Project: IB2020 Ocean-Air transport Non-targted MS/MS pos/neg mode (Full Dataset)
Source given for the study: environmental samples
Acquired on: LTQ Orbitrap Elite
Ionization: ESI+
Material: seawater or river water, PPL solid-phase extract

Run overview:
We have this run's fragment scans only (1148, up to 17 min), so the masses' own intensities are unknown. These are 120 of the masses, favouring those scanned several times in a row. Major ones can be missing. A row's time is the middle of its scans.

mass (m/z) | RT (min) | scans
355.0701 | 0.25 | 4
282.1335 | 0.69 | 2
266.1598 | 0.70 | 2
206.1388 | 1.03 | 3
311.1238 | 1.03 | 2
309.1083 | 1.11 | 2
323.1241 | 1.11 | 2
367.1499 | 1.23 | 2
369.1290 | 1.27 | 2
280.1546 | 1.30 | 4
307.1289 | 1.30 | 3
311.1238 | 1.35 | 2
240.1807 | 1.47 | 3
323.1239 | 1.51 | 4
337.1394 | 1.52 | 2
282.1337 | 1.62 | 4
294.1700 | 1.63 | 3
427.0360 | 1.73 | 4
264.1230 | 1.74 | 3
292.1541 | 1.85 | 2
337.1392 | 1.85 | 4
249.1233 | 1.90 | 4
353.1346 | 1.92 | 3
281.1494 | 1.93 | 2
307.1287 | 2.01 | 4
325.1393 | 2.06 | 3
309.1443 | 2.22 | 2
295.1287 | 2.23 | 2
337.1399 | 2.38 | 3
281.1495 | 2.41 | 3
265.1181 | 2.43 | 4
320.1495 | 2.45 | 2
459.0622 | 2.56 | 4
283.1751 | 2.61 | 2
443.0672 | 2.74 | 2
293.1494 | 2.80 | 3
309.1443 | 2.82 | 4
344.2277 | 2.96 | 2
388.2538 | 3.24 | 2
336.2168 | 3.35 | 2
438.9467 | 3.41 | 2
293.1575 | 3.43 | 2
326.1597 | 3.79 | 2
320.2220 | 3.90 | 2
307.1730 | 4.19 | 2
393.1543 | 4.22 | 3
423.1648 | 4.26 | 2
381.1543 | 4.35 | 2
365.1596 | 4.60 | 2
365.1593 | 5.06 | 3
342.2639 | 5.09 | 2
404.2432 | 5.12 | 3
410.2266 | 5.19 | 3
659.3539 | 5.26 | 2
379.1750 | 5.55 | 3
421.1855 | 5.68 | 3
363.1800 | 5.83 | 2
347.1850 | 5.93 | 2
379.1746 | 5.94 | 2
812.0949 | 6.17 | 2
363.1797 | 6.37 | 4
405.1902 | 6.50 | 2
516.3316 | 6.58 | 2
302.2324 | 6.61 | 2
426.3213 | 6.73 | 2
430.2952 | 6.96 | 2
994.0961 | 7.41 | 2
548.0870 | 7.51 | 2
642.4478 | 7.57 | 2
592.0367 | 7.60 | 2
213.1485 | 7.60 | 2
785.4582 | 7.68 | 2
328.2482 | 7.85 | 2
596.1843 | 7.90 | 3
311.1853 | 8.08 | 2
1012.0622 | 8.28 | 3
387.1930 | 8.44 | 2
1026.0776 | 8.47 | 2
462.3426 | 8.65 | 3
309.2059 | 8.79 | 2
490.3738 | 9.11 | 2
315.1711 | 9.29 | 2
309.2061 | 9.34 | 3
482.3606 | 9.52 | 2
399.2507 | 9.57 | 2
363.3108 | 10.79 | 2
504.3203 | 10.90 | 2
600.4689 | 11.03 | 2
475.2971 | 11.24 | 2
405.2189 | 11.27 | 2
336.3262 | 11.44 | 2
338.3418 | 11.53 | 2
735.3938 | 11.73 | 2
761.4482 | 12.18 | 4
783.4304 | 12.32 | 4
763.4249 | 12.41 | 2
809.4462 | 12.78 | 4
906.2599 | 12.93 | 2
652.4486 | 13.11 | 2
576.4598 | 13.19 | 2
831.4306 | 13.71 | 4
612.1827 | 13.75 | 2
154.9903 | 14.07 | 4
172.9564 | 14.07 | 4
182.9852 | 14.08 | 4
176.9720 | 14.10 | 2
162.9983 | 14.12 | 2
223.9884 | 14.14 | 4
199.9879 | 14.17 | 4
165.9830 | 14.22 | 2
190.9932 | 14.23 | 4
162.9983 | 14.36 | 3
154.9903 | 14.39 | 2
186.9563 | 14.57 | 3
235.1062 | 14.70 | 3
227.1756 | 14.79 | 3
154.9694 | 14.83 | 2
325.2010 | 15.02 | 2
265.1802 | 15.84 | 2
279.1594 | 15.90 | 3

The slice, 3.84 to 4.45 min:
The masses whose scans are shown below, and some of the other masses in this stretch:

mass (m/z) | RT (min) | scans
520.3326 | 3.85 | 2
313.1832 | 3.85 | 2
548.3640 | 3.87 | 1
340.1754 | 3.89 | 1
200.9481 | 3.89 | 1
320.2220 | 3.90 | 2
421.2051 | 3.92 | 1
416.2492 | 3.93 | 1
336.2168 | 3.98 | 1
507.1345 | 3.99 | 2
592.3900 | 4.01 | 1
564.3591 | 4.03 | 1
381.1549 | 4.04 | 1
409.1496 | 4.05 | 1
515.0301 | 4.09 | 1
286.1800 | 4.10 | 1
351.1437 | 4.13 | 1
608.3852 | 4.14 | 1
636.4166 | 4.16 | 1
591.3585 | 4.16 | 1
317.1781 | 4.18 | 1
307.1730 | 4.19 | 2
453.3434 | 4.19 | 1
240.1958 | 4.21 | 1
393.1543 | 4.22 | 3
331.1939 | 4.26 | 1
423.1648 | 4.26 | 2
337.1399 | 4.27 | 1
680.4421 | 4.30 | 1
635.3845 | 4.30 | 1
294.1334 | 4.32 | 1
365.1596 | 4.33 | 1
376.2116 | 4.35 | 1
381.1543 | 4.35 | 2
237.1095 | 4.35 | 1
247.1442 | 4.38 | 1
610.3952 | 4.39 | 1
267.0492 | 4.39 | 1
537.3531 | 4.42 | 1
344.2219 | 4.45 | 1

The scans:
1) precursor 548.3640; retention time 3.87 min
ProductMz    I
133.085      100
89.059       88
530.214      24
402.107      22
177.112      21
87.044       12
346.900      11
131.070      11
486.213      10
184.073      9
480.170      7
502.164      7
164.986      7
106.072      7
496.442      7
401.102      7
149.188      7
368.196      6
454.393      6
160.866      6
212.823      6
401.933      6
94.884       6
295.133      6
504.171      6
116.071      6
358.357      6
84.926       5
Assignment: Ion formula probably C24H54NO12+. (p = 0.60). Class: Organooxygen compounds.
Peaks:
87.044 C4H7O2+
89.059 C4H9O2+
131.070 C6H11O3+
133.085 C6H13O3+
177.112 C8H17O4+

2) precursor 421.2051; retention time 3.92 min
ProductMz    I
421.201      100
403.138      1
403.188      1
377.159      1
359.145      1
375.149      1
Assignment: Ion formula probably C17H34NaO10+. This ion alone may not settle the call.

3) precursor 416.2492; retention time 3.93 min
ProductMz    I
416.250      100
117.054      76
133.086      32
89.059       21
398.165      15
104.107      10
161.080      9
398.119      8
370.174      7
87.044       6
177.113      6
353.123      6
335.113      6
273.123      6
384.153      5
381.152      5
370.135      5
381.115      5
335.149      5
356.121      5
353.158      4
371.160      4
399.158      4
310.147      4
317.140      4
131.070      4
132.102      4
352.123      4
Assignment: Tentatively COC(=O)COCCOCCOCCOCCOCCOCCOCCO or a related isomer (C17H34O10, [M+NH4]+). (p = 0.51).
Ranked candidates for C17H34O10 [M+NH4]+:
COC(=O)COCCOCCOCCOCCOCCOCCOCCO (42%)
none of these (58%)
Peaks:
87.044 C4H7O2+
89.059 C4H9O2+
117.054 C5H9O3+
131.070 C6H11O3+
133.086 C6H13O3+
161.080 C7H13O4+
416.250 precursor

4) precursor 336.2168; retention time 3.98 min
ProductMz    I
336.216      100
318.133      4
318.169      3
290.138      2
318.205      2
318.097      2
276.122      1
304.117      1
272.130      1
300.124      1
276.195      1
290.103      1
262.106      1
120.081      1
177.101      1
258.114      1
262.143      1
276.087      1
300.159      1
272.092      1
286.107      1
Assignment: Reads as calcium adduct ion (CaC13H34N3O4+). (p = 0.58)

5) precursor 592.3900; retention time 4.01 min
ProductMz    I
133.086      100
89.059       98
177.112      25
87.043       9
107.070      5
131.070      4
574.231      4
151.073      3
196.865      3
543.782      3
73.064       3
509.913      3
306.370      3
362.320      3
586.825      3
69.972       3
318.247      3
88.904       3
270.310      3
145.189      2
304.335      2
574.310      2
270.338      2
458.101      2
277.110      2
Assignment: C26H58NO13+; most likely C26H54O13 as [M+NH4]+. No structure assigned. (p = 0.75). Class: Organooxygen compounds.
Ranked candidates for C26H54O13 [M+NH4]+:
CCOCCOCCOCCOCCOCCOCCOCCOCCOCCOCCOCCOCCO (43%)
OCCOCCOCCOCCOCCOCCCCOCCOCCOCCOCCOCCOCCO (5%)
none of these (52%)
Peaks:
87.043 C4H7O2+
89.059 C4H9O2+
107.070 C4H11O3+
131.070 C6H11O3+
133.086 C6H13O3+
177.112 C8H17O4+

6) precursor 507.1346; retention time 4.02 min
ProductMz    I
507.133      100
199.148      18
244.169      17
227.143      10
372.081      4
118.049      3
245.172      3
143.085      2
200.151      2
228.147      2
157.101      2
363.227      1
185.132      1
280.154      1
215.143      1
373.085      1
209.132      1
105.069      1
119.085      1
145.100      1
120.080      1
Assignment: Low-mass fragments fit 157.101 C12H13+, 143.085 C11H11+, 118.049 C4H8NO3+. Formula: undetermined. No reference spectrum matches.

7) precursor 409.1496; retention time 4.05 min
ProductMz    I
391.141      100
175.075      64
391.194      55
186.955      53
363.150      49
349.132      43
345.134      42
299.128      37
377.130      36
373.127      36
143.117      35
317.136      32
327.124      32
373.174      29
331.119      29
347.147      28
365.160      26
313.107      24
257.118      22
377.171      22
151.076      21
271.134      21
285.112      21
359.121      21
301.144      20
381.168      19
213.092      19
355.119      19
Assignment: Neutral losses: 2 H2O to 373.127. Low-mass fragments fit 143.117 C7H15N2O+. Formula: undetermined. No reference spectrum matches.

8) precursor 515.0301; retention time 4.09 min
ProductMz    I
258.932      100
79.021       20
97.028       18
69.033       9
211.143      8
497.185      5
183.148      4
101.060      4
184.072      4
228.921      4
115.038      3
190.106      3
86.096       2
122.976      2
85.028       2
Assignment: Low-mass fragments fit 97.028 C5H5O2+, 69.033 C4H5O+. Formula: undetermined. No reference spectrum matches.

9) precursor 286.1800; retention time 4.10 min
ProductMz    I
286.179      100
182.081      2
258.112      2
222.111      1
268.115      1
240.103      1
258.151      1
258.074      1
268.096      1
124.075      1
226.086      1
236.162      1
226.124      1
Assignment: Ion formula probably C18H24NO2+. A better scan would help confirm this.

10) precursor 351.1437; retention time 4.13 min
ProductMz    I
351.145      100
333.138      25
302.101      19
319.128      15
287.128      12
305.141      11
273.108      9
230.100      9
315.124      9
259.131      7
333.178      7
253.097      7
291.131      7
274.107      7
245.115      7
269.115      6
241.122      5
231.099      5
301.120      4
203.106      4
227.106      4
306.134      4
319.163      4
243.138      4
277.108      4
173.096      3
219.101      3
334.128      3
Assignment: Neutral losses: C5H8O4 to 219.101. Formula: undetermined. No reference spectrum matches.

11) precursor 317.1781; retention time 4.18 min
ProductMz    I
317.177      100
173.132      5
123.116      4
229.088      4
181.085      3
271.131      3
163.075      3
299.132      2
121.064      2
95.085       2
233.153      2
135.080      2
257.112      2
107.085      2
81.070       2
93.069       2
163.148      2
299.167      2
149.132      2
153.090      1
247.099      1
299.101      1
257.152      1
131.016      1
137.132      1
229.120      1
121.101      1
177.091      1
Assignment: Neutral losses: H2O to 299.167. Candidate ion formulas, none certain: C16H29O4S+, score 0.50. Top candidate: [M+H]+ of C16H28O4S. Assuming C16H29O4S+: assigned product ions: 299.167 C16H27O3S+, 247.099 C11H19O4S+, 233.153 C15H21O2+, 229.088 C11H17O3S+, 181.085 C10H13O3+, 173.132 C13H17+, 163.148 C12H19+, 163.075 C10H11O2+, 153.090 C9H13O2+, 149.132 C11H17+, 137.132 C10H17+, 135.080 C9H11O+, 131.016 C5H7O2S+, 123.116 C9H15+, 121.101 C9H13+, 121.064 C8H9O+, 107.085 C8H11+, 95.085 C7H11+, 93.069 C7H9+, 81.070 C6H9+. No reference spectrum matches.

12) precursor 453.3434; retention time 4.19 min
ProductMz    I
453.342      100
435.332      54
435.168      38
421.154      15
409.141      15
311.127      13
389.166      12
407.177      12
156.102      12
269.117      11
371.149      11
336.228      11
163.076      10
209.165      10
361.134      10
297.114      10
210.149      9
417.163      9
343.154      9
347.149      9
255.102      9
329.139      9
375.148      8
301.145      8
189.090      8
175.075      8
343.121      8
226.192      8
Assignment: The ion is C24H45N4O4+. A better scan would help confirm this.

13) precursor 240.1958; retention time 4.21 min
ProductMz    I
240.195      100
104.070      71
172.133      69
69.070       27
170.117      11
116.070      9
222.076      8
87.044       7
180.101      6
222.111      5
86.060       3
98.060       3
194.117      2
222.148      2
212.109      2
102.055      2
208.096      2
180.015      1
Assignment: C14H26NO2+; most likely C14H25NO2 as [M+H]+. No structure assigned. (p = 0.85).
Ranked candidates for C14H25NO2 [M+H]+:
CC(C)=CCN(CC=C(C)C)CCCC(=O)O (in silico) (11%)
none of these (89%)
Peaks:
69.070 C5H9+
86.060 C4H8NO+
87.044 C4H7O2+
104.070 C4H10NO2+
116.070 C5H10NO2+
170.117 C9H16NO2+ (C5H10 lost)
172.133 C9H18NO2+ (C5H8 lost)
240.195 precursor

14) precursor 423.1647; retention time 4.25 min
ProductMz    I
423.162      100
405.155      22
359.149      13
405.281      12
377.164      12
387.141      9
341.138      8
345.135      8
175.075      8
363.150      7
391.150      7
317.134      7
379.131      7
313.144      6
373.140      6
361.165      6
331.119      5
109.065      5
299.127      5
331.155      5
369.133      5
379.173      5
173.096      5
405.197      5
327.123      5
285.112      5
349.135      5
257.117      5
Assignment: C21H27O9+; most likely C21H26O9 as [M+H]+. No structure assigned.

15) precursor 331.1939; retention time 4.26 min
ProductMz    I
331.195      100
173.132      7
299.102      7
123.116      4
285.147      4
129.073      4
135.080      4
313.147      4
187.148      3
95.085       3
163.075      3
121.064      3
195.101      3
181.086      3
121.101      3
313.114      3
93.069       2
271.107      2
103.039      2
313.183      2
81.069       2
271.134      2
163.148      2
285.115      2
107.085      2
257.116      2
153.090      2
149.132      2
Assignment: Low-mass fragments fit 173.132 C13H17+, 163.148 C12H19+, 153.090 C9H13O2+, 149.132 C11H17+, 123.116 C9H15+, 121.101 C9H13+, 121.064 C8H9O+, 107.085 C8H11+, 103.039 C4H7O3+, 95.085 C7H11+, 93.069 C7H9+, 81.069 C6H9+. Formula: undetermined. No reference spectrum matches.

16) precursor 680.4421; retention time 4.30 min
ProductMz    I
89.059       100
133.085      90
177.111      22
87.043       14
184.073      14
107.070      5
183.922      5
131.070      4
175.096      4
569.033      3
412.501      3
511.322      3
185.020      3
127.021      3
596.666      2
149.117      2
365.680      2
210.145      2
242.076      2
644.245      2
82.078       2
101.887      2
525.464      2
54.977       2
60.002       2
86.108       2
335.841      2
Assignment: C30H66NO15+; most likely C30H62O15 as [M+NH4]+. No structure assigned. (p = 0.86). Class: Organooxygen compounds.
Ranked candidates for C30H62O15 [M+NH4]+:
CCOCCOCCOCCOCCOCCOCCOCCOCCOCCOCCOCCOCCOCCOCCO (43%)
OCCOCCOCCOCCOCCOCCOCCCCOCCOCCOCCOCCOCCOCCOCCO (17%)
none of these (40%)
Peaks:
87.043 C4H7O2+
89.059 C4H9O2+
107.070 C4H11O3+
131.070 C6H11O3+
133.085 C6H13O3+
177.111 C8H17O4+

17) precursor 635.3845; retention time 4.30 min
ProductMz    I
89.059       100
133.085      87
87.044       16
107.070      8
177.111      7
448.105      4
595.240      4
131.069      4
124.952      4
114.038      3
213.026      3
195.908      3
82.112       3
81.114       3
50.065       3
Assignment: [M+H]+ of C28H58O15, probably HO-PEG14-OH, OCCOCCOCCOCCOCCOCCOCCOCCOCCOCCOCCOCCOCCOCCO. (p = 0.71). Class: Organooxygen compounds.
Ranked candidates for C28H58O15 [M+H]+:
HO-PEG14-OH, OCCOCCOCCOCCOCCOCCOCCOCCOCCOCCOCCOCCOCCOCCO (71%)
none of these (29%)
Peaks:
87.044 C4H7O2+
89.059 C4H9O2+ from *CCOCCO
107.070 C4H11O3+ from *OCCOCCO
133.085 C6H13O3+ from *CCOCCOCCO
177.111 C8H17O4+ from *CCOCCOCCOCCO

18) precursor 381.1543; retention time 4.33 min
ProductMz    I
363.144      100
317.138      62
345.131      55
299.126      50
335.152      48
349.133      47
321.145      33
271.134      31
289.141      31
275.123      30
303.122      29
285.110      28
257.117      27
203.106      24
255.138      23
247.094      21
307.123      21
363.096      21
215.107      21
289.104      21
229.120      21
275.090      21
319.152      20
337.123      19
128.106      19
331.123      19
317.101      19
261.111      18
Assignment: Neutral losses: 2 H2O to 345.131, CH2O2 + H2O to 317.138. Formula: undetermined. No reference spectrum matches.

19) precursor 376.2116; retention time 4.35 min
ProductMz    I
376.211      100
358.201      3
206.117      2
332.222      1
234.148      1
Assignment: C21H30NO5+; most likely C21H29NO5 as [M+H]+. No structure assigned. (p = 0.73).
Ranked candidates for C21H29NO5 [M+H]+:
CCC1C2C(CCCN3C(C4CCC(=O)O4)CCC23)OC12C=C(C)C(=O)O2 (48%)
CC1=CC(C2OC3CCCN4C(C5CCC(=O)O5)CCC4C3C2C)OC1=O (in silico) (3%)
none of these (49%)
Peaks:
206.117 C12H16NO2+
234.148 C14H20NO2+
358.201 C21H28NO4+ (H2O lost)
376.211 precursor

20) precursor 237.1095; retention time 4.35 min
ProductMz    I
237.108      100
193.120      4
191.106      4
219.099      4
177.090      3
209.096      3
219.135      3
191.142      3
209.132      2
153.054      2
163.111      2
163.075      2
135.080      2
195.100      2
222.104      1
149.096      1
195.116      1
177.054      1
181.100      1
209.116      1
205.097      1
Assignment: Ion formula probably C11H18NaO4+.

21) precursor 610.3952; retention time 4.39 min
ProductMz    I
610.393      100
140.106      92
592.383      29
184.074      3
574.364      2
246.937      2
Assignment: Neutral losses: H2O to 592.383. Low-mass fragments fit 140.106 C8H14NO+. Formula: undetermined. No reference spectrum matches.

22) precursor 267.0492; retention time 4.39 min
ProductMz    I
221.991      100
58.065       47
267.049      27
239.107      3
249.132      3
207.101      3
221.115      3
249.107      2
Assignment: [M+H]+ of C12H15BrN2; best candidate, uncertain: 5-Bromo-DMT, CN(C)CCc1c[nH]c2ccc(Br)cc12. (p = 0.52). Class: Indoles and derivatives.
Ranked candidates for C12H15BrN2 [M+H]+:
5-Bromo-DMT, CN(C)CCc1c[nH]c2ccc(Br)cc12 (52%)
2-(6-bromo-1H-indol-3-yl)-N,N-dimethylethanamine, CN(C)CCc1c[nH]c2cc(Br)ccc12 (10%)
none of these (38%)
Peaks:
58.065 C3H8N+
221.991 C10H9BrN+ (C2H7N lost)
267.049 precursor

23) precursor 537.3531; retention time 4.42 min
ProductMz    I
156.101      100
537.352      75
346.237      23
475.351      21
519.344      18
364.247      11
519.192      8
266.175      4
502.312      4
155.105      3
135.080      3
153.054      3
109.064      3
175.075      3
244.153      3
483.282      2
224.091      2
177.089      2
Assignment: Ion formula probably C29H49N2O7+. (p = 0.85).
Peaks:
156.101 C8H14NO2+
266.175 C15H24NO3+
346.237 C21H32NO3+
364.247 C21H34NO4+
475.351 C28H47N2O4+ (CH2O3 lost)
537.352 precursor

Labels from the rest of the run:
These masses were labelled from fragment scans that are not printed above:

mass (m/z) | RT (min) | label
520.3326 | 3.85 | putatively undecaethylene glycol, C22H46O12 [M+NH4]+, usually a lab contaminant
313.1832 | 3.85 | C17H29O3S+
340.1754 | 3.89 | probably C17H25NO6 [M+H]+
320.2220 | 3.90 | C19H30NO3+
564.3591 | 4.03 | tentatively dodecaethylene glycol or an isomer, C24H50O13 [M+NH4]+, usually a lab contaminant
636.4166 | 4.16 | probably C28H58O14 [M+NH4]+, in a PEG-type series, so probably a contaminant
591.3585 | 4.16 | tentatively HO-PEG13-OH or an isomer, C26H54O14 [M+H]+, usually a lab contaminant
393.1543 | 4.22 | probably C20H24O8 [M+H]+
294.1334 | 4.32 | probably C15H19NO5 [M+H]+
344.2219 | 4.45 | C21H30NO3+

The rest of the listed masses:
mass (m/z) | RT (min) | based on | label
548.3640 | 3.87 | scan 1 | tentatively C24H54NO12+, in a PEG-type series, so probably a contaminant
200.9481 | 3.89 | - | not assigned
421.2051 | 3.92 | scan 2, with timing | probably [M+Na]+ of the molecule that gives 416.2492 (tentatively COC(=O)COCCOCCOCCOCCOCCOCCOCCO or an isomer), usually a lab contaminant
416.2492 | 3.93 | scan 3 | tentatively COC(=O)COCCOCCOCCOCCOCCOCCOCCO or an isomer, C17H34O10 [M+NH4]+, usually a lab contaminant
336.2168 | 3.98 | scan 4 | probably a calcium adduct ion
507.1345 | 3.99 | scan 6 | not assigned
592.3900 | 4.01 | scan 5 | probably C26H54O13 [M+NH4]+, in a PEG-type series, so probably a contaminant
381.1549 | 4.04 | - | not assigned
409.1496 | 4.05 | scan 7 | not assigned
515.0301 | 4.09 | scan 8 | not assigned
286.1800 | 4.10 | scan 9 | tentatively C18H24NO2+
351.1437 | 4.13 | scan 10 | not assigned
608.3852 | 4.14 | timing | probably [M+NH4]+ of the molecule that gives 591.3585 (tentatively HO-PEG13-OH or an isomer), usually a lab contaminant
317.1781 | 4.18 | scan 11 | not assigned
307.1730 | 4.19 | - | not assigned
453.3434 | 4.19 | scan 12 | probably C24H45N4O4+
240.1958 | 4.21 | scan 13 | probably C14H25NO2 [M+H]+
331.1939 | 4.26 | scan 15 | not assigned
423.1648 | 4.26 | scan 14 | probably C21H26O9 [M+H]+
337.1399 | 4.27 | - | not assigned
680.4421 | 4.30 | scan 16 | probably C30H62O15 [M+NH4]+, in a PEG-type series, so probably a contaminant
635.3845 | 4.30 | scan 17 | likely HO-PEG14-OH, C28H58O15 [M+H]+, usually a lab contaminant
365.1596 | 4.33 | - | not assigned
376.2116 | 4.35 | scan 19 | probably C21H29NO5 [M+H]+
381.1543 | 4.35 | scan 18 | not assigned
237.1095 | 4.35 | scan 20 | tentatively C11H18NaO4+
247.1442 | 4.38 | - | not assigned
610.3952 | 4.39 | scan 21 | not assigned
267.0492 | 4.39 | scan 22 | tentatively 5-Bromo-DMT, C12H15BrN2 [M+H]+
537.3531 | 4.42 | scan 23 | tentatively C29H49N2O7+

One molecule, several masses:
- At 3.93 min, 2 masses probably come from one molecule, tentatively COC(=O)COCCOCCOCCOCCOCCOCCOCCO or an isomer (C17H34O10), usually a lab contaminant: 416.2492 [M+NH4]+ and 421.2051 [M+Na]+.
- At 4.16 min, 2 masses probably come from one molecule, tentatively HO-PEG13-OH or an isomer (C26H54O14), usually a lab contaminant: 591.3585 [M+H]+ and 608.3852 [M+NH4]+.